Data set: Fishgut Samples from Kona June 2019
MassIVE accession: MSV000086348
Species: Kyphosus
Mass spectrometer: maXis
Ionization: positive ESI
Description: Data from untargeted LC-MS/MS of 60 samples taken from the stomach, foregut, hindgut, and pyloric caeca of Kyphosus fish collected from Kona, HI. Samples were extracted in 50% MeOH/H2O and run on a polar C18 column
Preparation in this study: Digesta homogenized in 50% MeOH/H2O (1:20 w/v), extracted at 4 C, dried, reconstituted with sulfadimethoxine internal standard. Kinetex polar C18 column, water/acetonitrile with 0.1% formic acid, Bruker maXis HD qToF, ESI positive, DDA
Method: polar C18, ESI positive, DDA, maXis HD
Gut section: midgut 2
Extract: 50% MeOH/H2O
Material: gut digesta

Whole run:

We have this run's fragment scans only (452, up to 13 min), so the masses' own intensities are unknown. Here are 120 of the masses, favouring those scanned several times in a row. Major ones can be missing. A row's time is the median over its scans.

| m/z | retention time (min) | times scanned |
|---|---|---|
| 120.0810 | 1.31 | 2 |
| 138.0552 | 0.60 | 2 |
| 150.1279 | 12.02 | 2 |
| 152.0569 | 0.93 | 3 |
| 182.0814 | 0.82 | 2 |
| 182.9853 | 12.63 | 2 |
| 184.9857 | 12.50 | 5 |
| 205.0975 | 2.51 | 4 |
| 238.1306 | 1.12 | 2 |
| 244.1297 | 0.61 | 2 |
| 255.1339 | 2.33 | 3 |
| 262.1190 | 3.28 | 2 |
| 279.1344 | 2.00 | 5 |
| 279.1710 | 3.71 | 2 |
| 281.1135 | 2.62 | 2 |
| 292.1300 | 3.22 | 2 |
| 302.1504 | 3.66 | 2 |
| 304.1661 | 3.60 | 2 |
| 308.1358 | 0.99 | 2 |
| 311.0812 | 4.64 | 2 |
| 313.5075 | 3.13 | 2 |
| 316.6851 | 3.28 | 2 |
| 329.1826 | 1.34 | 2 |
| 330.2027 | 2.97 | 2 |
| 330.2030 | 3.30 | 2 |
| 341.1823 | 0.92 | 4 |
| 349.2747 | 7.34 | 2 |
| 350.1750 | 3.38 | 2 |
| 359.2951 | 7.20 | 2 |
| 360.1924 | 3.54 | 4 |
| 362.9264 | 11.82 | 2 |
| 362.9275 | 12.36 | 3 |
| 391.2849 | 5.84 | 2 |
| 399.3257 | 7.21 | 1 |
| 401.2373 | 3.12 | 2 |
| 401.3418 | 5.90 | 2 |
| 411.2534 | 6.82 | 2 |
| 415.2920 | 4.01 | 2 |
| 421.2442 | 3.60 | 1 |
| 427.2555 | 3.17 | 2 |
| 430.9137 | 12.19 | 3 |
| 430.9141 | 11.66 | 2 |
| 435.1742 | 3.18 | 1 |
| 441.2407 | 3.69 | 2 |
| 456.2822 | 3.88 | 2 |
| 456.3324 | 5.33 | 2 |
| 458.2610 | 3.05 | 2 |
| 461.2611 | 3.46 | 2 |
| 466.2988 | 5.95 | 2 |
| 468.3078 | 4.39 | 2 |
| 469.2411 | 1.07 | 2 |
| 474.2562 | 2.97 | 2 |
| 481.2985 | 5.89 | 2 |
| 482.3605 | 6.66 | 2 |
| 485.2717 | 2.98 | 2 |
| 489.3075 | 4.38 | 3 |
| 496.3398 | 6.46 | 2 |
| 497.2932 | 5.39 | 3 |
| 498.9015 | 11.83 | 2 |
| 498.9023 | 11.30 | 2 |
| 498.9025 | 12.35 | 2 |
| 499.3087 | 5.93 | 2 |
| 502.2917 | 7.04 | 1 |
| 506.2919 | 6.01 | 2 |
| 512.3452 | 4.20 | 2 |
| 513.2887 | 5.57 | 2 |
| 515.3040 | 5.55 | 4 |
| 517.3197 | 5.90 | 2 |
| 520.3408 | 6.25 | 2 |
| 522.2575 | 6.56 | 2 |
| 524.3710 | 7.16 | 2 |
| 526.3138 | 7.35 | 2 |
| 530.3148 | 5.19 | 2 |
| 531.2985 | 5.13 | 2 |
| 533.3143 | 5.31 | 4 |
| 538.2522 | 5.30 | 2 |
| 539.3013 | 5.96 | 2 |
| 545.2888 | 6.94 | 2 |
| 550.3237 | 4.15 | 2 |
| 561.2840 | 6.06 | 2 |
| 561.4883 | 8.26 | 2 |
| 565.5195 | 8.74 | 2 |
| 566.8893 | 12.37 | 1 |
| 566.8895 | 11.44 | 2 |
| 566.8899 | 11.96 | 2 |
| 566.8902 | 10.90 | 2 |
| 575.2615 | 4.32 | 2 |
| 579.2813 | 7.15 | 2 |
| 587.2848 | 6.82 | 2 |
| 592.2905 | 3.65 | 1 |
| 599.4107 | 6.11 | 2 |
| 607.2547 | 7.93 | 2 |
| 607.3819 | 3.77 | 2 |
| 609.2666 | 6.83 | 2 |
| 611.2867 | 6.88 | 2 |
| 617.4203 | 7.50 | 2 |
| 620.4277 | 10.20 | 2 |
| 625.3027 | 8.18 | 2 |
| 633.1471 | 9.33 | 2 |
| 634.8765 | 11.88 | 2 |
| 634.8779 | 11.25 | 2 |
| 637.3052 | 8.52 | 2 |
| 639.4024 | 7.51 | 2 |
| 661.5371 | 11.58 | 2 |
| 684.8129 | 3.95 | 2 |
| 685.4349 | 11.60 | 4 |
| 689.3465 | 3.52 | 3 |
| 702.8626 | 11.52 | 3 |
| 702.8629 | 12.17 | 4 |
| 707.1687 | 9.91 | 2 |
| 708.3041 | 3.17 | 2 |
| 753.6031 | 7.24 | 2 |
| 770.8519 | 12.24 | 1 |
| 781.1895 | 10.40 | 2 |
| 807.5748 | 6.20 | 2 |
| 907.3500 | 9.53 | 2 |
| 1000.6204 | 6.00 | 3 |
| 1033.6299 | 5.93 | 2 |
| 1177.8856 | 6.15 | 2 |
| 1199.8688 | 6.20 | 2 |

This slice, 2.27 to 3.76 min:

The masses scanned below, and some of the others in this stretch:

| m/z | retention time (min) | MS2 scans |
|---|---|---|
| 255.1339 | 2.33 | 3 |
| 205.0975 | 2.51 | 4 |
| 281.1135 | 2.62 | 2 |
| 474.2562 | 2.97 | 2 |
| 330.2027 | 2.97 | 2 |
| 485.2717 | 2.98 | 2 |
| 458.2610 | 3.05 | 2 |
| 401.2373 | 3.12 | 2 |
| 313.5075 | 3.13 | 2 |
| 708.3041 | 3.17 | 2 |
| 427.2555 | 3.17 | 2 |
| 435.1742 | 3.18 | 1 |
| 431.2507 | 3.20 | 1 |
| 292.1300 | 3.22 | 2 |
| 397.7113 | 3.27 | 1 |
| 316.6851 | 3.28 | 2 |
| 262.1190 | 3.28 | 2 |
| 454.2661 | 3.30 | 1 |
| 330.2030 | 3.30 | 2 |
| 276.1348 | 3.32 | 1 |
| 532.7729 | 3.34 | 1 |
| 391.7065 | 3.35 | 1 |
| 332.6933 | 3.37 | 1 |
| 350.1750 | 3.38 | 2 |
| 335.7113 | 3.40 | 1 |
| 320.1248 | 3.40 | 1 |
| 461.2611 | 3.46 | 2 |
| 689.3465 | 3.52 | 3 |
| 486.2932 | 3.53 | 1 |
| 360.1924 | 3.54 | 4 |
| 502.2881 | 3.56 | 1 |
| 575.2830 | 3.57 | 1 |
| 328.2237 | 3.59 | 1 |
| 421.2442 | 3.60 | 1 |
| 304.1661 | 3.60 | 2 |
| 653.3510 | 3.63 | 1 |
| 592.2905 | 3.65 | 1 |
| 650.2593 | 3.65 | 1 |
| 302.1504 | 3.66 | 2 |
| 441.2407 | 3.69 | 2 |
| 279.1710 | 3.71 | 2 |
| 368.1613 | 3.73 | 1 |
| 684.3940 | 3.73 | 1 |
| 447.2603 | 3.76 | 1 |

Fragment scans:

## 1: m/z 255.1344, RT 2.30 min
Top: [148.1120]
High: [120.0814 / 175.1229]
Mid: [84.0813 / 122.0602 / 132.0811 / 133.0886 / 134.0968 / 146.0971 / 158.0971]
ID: Ion C12H19N2O4+, likely [M+H]+ of C12H18N2O4; structure open. Estimated probability 0.90.
Fragment ions: m/z 84.0813 C5H10N+ loss of C7H9NO4; m/z 120.0814 C8H10N+ loss of C4H9NO4; m/z 122.0602 C7H8NO+ loss of C5H11NO3; m/z 132.0811 C9H10N+ loss of C3H9NO4; m/z 133.0886 C9H11N+•; m/z 134.0968 C9H12N+ loss of C3H7NO4; m/z 146.0971 C10H12N+ loss of C2H7NO4; m/z 148.1120 C10H14N+ loss of C2H5NO4; m/z 158.0971 C11H12N+; m/z 175.1229 C11H15N2+ loss of CH4O4

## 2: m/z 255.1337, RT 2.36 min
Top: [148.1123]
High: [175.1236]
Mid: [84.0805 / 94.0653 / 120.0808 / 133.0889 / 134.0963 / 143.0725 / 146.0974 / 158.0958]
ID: Ion C12H19N2O4+, likely [M+H]+ of C12H18N2O4; structure open. Estimated probability 0.90.
Fragment ions: m/z 84.0805 C5H10N+ loss of C7H9NO4; m/z 94.0653 C6H8N+ loss of C6H11NO4; m/z 120.0808 C8H10N+ loss of C4H9NO4; m/z 134.0963 C9H12N+ loss of C3H7NO4; m/z 146.0974 C10H12N+ loss of C2H7NO4; m/z 148.1123 C10H14N+ loss of C2H5NO4; m/z 158.0958 C11H12N+; m/z 175.1236 C11H15N2+ loss of CH4O4

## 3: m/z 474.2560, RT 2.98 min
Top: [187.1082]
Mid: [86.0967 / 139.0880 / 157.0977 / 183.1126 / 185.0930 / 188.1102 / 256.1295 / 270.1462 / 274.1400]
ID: Ion C20H36N5O8+, likely [M+H]+ of C20H35N5O8; structure open. Estimated probability 0.99.
Fragment ions: m/z 86.0967 C5H12N+; m/z 157.0977 C7H13N2O2+; m/z 183.1126 C9H15N2O2+; m/z 185.0930 C8H13N2O3+; m/z 187.1082 C8H15N2O3+; m/z 256.1295 C11H18N3O4+; m/z 274.1400 C11H20N3O5+

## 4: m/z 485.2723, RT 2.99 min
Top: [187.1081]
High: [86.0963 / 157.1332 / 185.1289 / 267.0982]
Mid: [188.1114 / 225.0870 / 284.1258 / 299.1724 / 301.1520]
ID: Ion C21H37N6O7+, likely [M+H]+ of C21H36N6O7; structure open. Estimated probability 0.99.
Fragment ions: m/z 86.0963 C5H12N+; m/z 157.1332 C8H17N2O+; m/z 185.1289 C9H17N2O2+; m/z 187.1081 C8H15N2O3+; m/z 225.0870 C10H13N2O4+; m/z 267.0982 C12H15N2O5+; m/z 284.1258 C14H20O6+•; m/z 299.1724 C13H23N4O4+ loss of C8H14N2O3
Ranked candidates for C21H36N6O7 [M+H]+: CCC(C)C(N)C(=O)NC(C)C(=O)NC(CC(N)=O)C(=O)N1CCCC1C(=O)NC(C)C(=O)O (in silico): 0.07; CC(C)CC(N)C(=O)NC(C)C(=O)NC(CC(N)=O)C(=O)N1CCCC1C(=O)NC(C)C(=O)O (in silico): 0.06; CCC(C)C(NC(=O)C(C)N)C(=O)NC(CC(N)=O)C(=O)N1CCCC1C(=O)NC(C)C(=O)O (in silico): 0.03; other: 0.84

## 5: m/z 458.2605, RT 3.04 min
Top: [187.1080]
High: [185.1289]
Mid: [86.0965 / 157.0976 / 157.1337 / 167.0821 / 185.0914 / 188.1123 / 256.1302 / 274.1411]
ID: Tentatively CC(C)CC(NC(=O)C(C)NC(=O)C1CCCN1C(=O)C(N)CO)C(=O)NC(C)C(=O)O or a related isomer (C20H35N5O7, [M+H]+). Estimated probability 0.52. Likely class: Polypeptides.
Fragment ions: m/z 86.0965 C5H12N+; m/z 157.0976 C7H13N2O2+; m/z 157.1337 C8H17N2O+; m/z 167.0821 C8H11N2O2+; m/z 185.0914 C8H13N2O3+; m/z 185.1289 C9H17N2O2+; m/z 187.1080 C8H15N2O3+; m/z 256.1302 C11H18N3O4+

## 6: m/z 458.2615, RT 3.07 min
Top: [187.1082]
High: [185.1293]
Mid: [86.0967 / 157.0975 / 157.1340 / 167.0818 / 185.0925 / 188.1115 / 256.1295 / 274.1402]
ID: Tentatively CC(C)CC(NC(=O)C(C)NC(=O)C1CCCN1C(=O)C(N)CO)C(=O)NC(C)C(=O)O or a related isomer (C20H35N5O7, [M+H]+). Estimated probability 0.52.
Fragment ions: m/z 86.0967 C5H12N+; m/z 157.0975 C7H13N2O2+; m/z 157.1340 C8H17N2O+; m/z 167.0818 C8H11N2O2+; m/z 185.0925 C8H13N2O3+; m/z 185.1293 C9H17N2O2+; m/z 187.1082 C8H15N2O3+; m/z 256.1295 C11H18N3O4+; m/z 274.1402 C11H20N3O5+ loss of C9H16N2O2

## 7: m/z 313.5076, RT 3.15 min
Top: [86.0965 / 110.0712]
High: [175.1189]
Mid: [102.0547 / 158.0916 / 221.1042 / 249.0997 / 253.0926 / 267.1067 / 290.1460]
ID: By mass alone: 110.0712 C5H8N3+, 102.0547 C4H8NO2+, 86.0965 C5H12N+. Often a marker: 110.0712 (histidine immonium), 86.0965 (leucine or isoleucine immonium); isomers are possible.

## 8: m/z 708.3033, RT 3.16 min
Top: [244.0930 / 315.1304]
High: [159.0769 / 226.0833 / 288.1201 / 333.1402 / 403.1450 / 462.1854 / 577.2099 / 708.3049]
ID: By mass alone: 159.0769 C6H11N2O3+.

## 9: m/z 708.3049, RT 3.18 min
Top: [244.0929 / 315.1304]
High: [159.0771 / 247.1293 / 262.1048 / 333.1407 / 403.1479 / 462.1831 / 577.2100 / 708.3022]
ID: No annotation.

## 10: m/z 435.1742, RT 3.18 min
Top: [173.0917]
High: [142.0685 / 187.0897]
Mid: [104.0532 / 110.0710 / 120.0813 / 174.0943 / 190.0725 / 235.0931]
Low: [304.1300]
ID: By mass alone: 173.0917 C7H13N2O3+, 120.0813 C8H10N+, 110.0710 C5H8N3+.

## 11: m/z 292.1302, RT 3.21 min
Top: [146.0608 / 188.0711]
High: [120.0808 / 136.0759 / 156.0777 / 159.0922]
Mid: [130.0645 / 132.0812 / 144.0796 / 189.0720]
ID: Ion formula C14H18N3O4+; adduct and structure open. Estimated probability 0.99.
Fragment ions: m/z 120.0808 C8H10N+ loss of C6H8N2O4; m/z 130.0645 C9H8N+ loss of C5H10N2O4; m/z 132.0812 C9H10N+ loss of C5H8N2O4; m/z 136.0759 C8H10NO+ loss of C6H8N2O3; m/z 146.0608 C9H8NO+ loss of C5H10N2O3; m/z 156.0777 C6H10N3O2+ loss of C8H8O2; m/z 159.0922 C10H11N2+ loss of C4H7NO4; m/z 188.0711 C11H10NO2+ loss of C3H8N2O2

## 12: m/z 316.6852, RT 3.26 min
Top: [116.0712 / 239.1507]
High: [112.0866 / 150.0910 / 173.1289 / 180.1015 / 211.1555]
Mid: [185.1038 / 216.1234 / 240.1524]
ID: By mass alone: 116.0712 C5H10NO2+, 112.0866 C5H10N3+.

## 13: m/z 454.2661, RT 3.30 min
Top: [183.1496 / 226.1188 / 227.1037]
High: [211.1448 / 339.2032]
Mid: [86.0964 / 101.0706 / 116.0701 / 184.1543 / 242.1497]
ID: Ion C21H36N5O6+, likely [M+H]+ of C21H35N5O6; structure open. Estimated probability 0.92.
Fragment ions: m/z 86.0964 C5H12N+; m/z 101.0706 C4H9N2O+; m/z 116.0701 C5H10NO2+; m/z 183.1496 C10H19N2O+; m/z 211.1448 C11H19N2O2+; m/z 226.1188 C10H16N3O3+; m/z 227.1037 C10H15N2O4+; m/z 242.1497 C11H20N3O3+; m/z 339.2032 C16H27N4O4+ loss of C5H9NO2

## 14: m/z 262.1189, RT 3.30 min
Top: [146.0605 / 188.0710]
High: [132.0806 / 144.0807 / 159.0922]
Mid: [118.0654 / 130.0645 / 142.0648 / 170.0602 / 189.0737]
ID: Likely Glycyl-tryptophan, NCC(=O)NC(Cc1c[nH]c2ccccc12)C(=O)O or a close isomer (C13H15N3O3, [M+H]+). Estimated probability 0.71. Likely class: Carboxylic acids and derivatives.
Fragment ions: m/z 118.0654 C8H8N+ loss of C5H8N2O3; m/z 130.0645 C9H8N+ loss of C4H8N2O3; m/z 132.0806 C9H10N+ loss of C4H6N2O3; m/z 142.0648 C10H8N+ loss of C3H8N2O3; m/z 144.0807 C10H10N+ loss of C3H6N2O3; m/z 146.0605 C9H8NO+ loss of C4H8N2O2; m/z 159.0922 C10H11N2+ loss of C3H5NO3; m/z 170.0602 C11H8NO+ loss of C2H8N2O2; m/z 188.0710 C11H10NO2+ loss of C2H6N2O

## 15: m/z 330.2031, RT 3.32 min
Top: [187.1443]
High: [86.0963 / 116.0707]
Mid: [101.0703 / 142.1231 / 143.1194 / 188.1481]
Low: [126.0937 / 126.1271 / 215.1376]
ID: Ion C15H28N3O5+, likely [M+H]+ of C15H27N3O5; structure open. Estimated probability 0.99.
Fragment ions: m/z 86.0963 C5H12N+; m/z 101.0703 C4H9N2O+; m/z 116.0707 C5H10NO2+; m/z 142.1231 C8H16NO+ loss of C7H12N2O4; m/z 187.1443 C9H19N2O2+ loss of C6H9NO3
Ranked candidates for C15H27N3O5 [M+H]+: Thr-Ile-Pro, CCC(C)C(NC(=O)C(N)C(C)O)C(=O)N1CCCC1C(=O)O: 0.11; Thr-Leu-Pro, CC(C)CC(NC(=O)C(N)C(C)O)C(=O)N1CCCC1C(=O)O: 0.05; other: 0.84

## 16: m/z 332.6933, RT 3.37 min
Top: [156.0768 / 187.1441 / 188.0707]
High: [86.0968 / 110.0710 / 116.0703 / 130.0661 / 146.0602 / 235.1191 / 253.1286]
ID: By mass alone: 116.0703 C5H10NO2+, 110.0710 C5H8N3+, 86.0968 C5H12N+. Often a marker: 110.0710 (histidine immonium), 86.0968 (leucine or isoleucine immonium); isomers are possible.

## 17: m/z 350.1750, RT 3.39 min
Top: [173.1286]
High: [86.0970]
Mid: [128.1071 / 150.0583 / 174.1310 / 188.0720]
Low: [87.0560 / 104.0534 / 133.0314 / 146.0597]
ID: Ion C14H28N3O5S+, likely [M+H]+ of C14H27N3O5S; structure open. Estimated probability 0.97.
Fragment ions: m/z 86.0970 C5H12N+; m/z 104.0534 C4H10NS+; m/z 128.1071 C7H14NO+; m/z 133.0314 C5H9O2S+; m/z 146.0597 C9H8NO+; m/z 150.0583 C5H12NO2S+; m/z 173.1286 C8H17N2O2+ loss of C6H11NO3S
Ranked candidates for C14H27N3O5S [M+H]+: Ser-Ile-Met, CCC(C)C(NC(=O)C(N)CO)C(=O)NC(CCSC)C(=O)O: 0.11; Ser-Leu-Met, CSCCC(NC(=O)C(CC(C)C)NC(=O)C(N)CO)C(=O)O: 0.06; other: 0.83

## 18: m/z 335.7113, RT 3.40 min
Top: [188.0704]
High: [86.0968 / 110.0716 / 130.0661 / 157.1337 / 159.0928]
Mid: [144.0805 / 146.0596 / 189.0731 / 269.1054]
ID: By mass alone: 86.0968 C5H12N+. Often a marker: 86.0968 (leucine or isoleucine immonium); isomers are possible.

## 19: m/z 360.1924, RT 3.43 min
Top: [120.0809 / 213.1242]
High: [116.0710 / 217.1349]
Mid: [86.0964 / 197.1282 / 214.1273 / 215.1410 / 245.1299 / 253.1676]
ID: Likely Phe-Pro-Pro, NC(Cc1ccccc1)C(=O)N1CCCC1C(=O)N1CCCC1C(=O)O or a close isomer (C19H25N3O4, [M+H]+). Estimated probability 0.75.
Fragment ions: m/z 86.0964 C5H12N+; m/z 116.0710 C5H10NO2+; m/z 120.0809 C8H10N+; m/z 197.1282 C10H17N2O2+ loss of C9H9NO2; m/z 213.1242 C10H17N2O3+ loss of C9H9NO; m/z 215.1410 C13H17N3+•

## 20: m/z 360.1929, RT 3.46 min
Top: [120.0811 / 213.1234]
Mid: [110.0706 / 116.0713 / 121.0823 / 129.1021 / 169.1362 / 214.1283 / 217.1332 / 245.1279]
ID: Likely Phe-Pro-Pro, NC(Cc1ccccc1)C(=O)N1CCCC1C(=O)N1CCCC1C(=O)O or a close isomer (C19H25N3O4, [M+H]+). Estimated probability 0.75. Likely class: Polypeptides.
Fragment ions: m/z 110.0706 C5H8N3+; m/z 116.0713 C5H10NO2+; m/z 120.0811 C8H10N+; m/z 129.1021 C6H13N2O+; m/z 213.1234 C10H17N2O3+ loss of C9H9NO; m/z 217.1332 C13H17N2O+ loss of C6H9NO3; m/z 245.1279 C14H17N2O2+ loss of C5H9NO2

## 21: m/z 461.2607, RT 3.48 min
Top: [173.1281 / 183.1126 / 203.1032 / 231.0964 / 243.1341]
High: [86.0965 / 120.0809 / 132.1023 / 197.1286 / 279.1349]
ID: Ion C20H37N4O8+, likely [M+H]+ of C20H36N4O8; structure open. Estimated probability 0.97.
Fragment ions: m/z 86.0965 C5H12N+; m/z 120.0809 C8H10N+; m/z 132.1023 C6H14NO2+; m/z 173.1281 C8H17N2O2+; m/z 183.1126 C9H15N2O2+; m/z 197.1286 C10H17N2O2+; m/z 203.1032 C8H15N2O4+; m/z 243.1341 C11H19N2O4+
Ranked candidates for C20H36N4O8 [M+H]+: CC(C)CC(NC(=O)C(CCC(=O)O)NC(=O)C(NC(=O)C(N)C(C)C)C(C)O)C(=O)O (in silico): 0.09; CCC(C)C(NC(=O)C(CCC(=O)O)NC(=O)C(NC(=O)C(N)C(C)C)C(C)O)C(=O)O (in silico): 0.06; other: 0.85

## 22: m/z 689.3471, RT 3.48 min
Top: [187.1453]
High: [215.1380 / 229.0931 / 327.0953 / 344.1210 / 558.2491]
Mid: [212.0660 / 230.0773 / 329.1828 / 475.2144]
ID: Ion C28H49N8O12+, likely [M+H]+ of C28H48N8O12; structure open. Estimated probability 0.77.
Fragment ions: m/z 187.1453 C9H19N2O2+; m/z 212.0660 C8H10N3O4+; m/z 229.0931 C8H13N4O4+; m/z 230.0773 C8H12N3O5+; m/z 344.1210 C12H18N5O7+; m/z 475.2144 C18H31N6O9+

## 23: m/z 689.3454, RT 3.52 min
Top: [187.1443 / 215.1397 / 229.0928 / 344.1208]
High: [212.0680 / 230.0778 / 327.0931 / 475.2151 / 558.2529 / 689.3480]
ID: Ion C28H49N8O12+, likely [M+H]+ of C28H48N8O12; structure open. Estimated probability 0.77.
Fragment ions: m/z 187.1443 C9H19N2O2+; m/z 212.0680 C9H6N7+; m/z 215.1397 C10H19N2O3+; m/z 344.1208 C12H18N5O7+; m/z 475.2151 C18H31N6O9+; m/z 689.3480 precursor

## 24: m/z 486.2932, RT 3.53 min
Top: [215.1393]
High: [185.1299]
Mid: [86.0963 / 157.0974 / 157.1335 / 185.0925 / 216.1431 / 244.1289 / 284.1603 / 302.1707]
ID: Ion C22H40N5O7+, likely [M+H]+ of C22H39N5O7; structure open. Estimated probability 0.97.
Fragment ions: m/z 86.0963 C5H12N+; m/z 157.0974 C7H13N2O2+; m/z 157.1335 C8H17N2O+; m/z 185.0925 C8H13N2O3+; m/z 215.1393 C10H19N2O3+; m/z 244.1289 C10H18N3O4+; m/z 284.1603 C13H22N3O4+; m/z 302.1707 C13H24N3O5+ loss of C9H16N2O2
Ranked candidates for C22H39N5O7 [M+H]+: CC(C)CC(N)C(=O)NC(C)C(=O)NC(CO)C(=O)N1CCCC1C(=O)NC(C(=O)O)C(C)C (in silico): 0.09; CC(C)CC(NC(=O)C(C)N)C(=O)NC(CO)C(=O)N1CCCC1C(=O)NC(C(=O)O)C(C)C (in silico): 0.03; other: 0.88

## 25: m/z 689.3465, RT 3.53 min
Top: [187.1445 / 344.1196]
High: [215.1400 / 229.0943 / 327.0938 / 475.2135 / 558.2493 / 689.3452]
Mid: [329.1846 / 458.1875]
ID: Ion C28H49N8O12+, likely [M+H]+ of C28H48N8O12; structure open. Estimated probability 0.77.
Fragment ions: m/z 187.1445 C9H19N2O2+; m/z 215.1400 C10H19N2O3+; m/z 329.1846 C15H21N8O+; m/z 458.1875 C18H28N5O9+; m/z 475.2135 C18H31N6O9+; m/z 689.3452 precursor

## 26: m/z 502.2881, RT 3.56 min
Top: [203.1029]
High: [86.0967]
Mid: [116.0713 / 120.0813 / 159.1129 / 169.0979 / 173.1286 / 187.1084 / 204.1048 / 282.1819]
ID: Ion formula C22H40N5O8+; adduct and structure open. This ion alone may not settle the call. Estimated probability 0.92.
Fragment ions: m/z 86.0967 C5H12N+; m/z 116.0713 C5H10NO2+; m/z 120.0813 C8H10N+; m/z 159.1129 C7H15N2O2+; m/z 169.0979 C8H13N2O2+; m/z 173.1286 C8H17N2O2+; m/z 187.1084 C8H15N2O3+; m/z 203.1029 C8H15N2O4+; m/z 282.1819 C14H24N3O3+

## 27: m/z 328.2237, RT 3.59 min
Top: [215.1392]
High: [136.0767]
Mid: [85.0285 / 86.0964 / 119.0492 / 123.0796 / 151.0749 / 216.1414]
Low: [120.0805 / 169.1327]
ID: Ion C16H30N3O4+, likely [M+H]+ of C16H29N3O4; structure open. Estimated probability 0.97.
Fragment ions: m/z 85.0285 C4H5O2+; m/z 86.0964 C5H12N+; m/z 119.0492 C8H7O+; m/z 120.0805 C8H10N+; m/z 123.0796 C8H11O+; m/z 136.0767 C8H10NO+ loss of C8H20N2O3; m/z 151.0749 C9H11O2+ loss of C7H19N3O2; m/z 169.1327 C9H17N2O+ loss of C7H13NO3; m/z 215.1392 C10H19N2O3+ loss of C6H11NO

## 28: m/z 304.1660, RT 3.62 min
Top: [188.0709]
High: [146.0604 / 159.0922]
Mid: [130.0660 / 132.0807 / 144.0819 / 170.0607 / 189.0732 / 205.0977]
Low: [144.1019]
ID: Tentatively Val-trp, CC(C)C(N)C(=O)NC(Cc1c[nH]c2ccccc12)C(=O)O or a related isomer (C16H21N3O3, [M+H]+). Estimated probability 0.63. Likely class: Carboxylic acids and derivatives.
Fragment ions: m/z 130.0660 C9H8N+ loss of C7H14N2O3; m/z 132.0807 C9H10N+ loss of C7H12N2O3; m/z 144.1019 C7H14NO2+ loss of C9H8N2O; m/z 146.0604 C9H8NO+ loss of C7H14N2O2; m/z 159.0922 C10H11N2+ loss of C6H11NO3; m/z 170.0607 C11H8NO+ loss of C5H14N2O2; m/z 188.0709 C11H10NO2+ loss of C5H12N2O; m/z 205.0977 C11H13N2O2+ loss of C5H9NO

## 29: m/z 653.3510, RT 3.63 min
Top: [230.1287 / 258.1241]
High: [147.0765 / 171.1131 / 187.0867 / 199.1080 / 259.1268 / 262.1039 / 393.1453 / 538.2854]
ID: By mass alone: 171.1131 C8H15N2O2+, 147.0765 C5H11N2O3+.

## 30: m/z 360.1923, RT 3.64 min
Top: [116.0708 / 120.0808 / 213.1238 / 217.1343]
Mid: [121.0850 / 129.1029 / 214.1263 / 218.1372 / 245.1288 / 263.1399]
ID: Likely Phe-Pro-Pro, NC(Cc1ccccc1)C(=O)N1CCCC1C(=O)N1CCCC1C(=O)O or a close isomer (C19H25N3O4, [M+H]+). Estimated probability 0.75.
Fragment ions: m/z 116.0708 C5H10NO2+; m/z 120.0808 C8H10N+; m/z 129.1029 C6H13N2O+; m/z 213.1238 C10H17N2O3+ loss of C9H9NO; m/z 217.1343 C13H17N2O+ loss of C6H9NO3; m/z 245.1288 C14H17N2O2+ loss of C5H9NO2; m/z 263.1399 C14H19N2O3+ loss of C5H7NO

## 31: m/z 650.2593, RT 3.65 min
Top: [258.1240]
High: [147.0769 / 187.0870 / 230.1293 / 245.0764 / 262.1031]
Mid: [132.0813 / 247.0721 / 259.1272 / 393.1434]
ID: By mass alone: 147.0769 C5H11N2O3+, 132.0813 C9H10N+.

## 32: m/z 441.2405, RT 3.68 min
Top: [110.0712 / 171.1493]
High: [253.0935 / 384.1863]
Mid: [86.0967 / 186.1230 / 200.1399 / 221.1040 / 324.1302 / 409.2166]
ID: By mass alone: 171.1493 C9H19N2O+, 110.0712 C5H8N3+, 86.0967 C5H12N+. Often a marker: 110.0712 (histidine immonium), 86.0967 (leucine or isoleucine immonium); isomers are possible.

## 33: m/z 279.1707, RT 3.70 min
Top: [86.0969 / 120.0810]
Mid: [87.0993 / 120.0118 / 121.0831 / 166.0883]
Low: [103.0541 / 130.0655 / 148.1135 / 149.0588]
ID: Tentatively H-Leu-Phe-OH, CC(C)CC(N)C(=O)NC(Cc1ccccc1)C(=O)O or a related isomer (C15H22N2O3, [M+H]+). Estimated probability 0.52.
Fragment ions: m/z 86.0969 C5H12N+ loss of C10H11NO3; m/z 120.0810 C8H10N+ loss of C7H13NO3

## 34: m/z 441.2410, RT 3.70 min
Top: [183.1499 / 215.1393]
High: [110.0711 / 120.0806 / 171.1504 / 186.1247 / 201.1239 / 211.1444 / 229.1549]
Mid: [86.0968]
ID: By mass alone: 120.0806 C8H10N+, 110.0711 C5H8N3+, 86.0968 C5H12N+. Often a marker: 120.0806 (phenylalanine immonium), 110.0711 (histidine immonium), 86.0968 (leucine or isoleucine immonium); isomers are possible.

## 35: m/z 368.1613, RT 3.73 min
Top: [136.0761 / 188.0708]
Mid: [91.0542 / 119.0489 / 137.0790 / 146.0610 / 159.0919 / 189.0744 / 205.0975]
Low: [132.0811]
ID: Likely YW dipeptide, NC(Cc1ccc(O)cc1)C(=O)NC(Cc1c[nH]c2ccccc12)C(=O)O or a close isomer (C20H21N3O4, [M+H]+). Estimated probability 0.74.
Fragment ions: m/z 91.0542 C7H7+; m/z 119.0489 C8H7O+; m/z 132.0811 C9H10N+; m/z 136.0761 C8H10NO+; m/z 146.0610 C9H8NO+; m/z 159.0919 C10H11N2+; m/z 188.0708 C11H10NO2+ loss of C9H12N2O2; m/z 205.0975 C11H13N2O2+ loss of C9H9NO2

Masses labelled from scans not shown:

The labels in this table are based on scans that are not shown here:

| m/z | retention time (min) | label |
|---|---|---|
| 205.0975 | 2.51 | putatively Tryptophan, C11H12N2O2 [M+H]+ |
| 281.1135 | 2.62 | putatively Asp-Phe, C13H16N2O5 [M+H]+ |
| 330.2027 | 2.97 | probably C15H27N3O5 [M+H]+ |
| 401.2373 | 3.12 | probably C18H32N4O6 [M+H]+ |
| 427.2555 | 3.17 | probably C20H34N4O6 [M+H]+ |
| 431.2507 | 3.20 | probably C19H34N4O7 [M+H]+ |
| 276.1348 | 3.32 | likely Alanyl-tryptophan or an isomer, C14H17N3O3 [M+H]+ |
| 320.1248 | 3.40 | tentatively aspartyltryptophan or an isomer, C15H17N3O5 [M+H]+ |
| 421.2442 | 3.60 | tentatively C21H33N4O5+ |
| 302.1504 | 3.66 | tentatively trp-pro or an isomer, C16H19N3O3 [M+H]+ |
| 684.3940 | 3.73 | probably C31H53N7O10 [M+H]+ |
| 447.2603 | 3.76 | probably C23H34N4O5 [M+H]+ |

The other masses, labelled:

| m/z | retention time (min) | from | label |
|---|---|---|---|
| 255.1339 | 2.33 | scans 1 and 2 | probably C12H18N2O4 [M+H]+ |
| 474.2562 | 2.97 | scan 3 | probably C20H35N5O8 [M+H]+ |
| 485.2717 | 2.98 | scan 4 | probably C21H36N6O7 [M+H]+ |
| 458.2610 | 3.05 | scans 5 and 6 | tentatively CC(C)CC(NC(=O)C(C)NC(=O)C1CCCN1C(=O)C(N)CO)C(=O)NC(C)C(=O)O or an isomer, C20H35N5O7 [M+H]+ |
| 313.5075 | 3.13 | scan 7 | unlabelled |
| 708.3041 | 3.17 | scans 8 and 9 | unlabelled |
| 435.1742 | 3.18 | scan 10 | unlabelled |
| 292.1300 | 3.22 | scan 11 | C14H18N3O4+ |
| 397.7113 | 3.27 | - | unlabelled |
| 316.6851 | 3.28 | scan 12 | unlabelled |
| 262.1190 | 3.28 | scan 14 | likely Glycyl-tryptophan or an isomer, C13H15N3O3 [M+H]+ |
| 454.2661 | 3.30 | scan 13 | probably C21H35N5O6 [M+H]+ |
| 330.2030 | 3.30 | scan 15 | probably C15H27N3O5 [M+H]+ |
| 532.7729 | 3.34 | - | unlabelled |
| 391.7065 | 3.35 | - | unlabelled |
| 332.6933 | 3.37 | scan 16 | unlabelled |
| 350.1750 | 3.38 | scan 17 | probably C14H27N3O5S [M+H]+ |
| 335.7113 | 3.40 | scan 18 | unlabelled |
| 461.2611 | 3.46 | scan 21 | probably C20H36N4O8 [M+H]+ |
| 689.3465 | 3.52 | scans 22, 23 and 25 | probably C28H48N8O12 [M+H]+ |
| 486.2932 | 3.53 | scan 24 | probably C22H39N5O7 [M+H]+ |
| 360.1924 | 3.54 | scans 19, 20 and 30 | likely Phe-Pro-Pro or an isomer, C19H25N3O4 [M+H]+ |
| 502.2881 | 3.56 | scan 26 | probably C22H40N5O8+ |
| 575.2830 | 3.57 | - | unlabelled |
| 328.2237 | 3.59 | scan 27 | probably C16H29N3O4 [M+H]+ |
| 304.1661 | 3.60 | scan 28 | tentatively Val-trp or an isomer, C16H21N3O3 [M+H]+ |
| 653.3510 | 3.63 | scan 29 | unlabelled |
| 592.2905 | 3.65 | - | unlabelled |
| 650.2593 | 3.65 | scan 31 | unlabelled |
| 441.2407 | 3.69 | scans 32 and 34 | unlabelled |
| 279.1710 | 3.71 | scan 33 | tentatively H-Leu-Phe-OH or an isomer, C15H22N2O3 [M+H]+ |
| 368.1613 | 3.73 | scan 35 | likely YW dipeptide or an isomer, C20H21N3O4 [M+H]+ |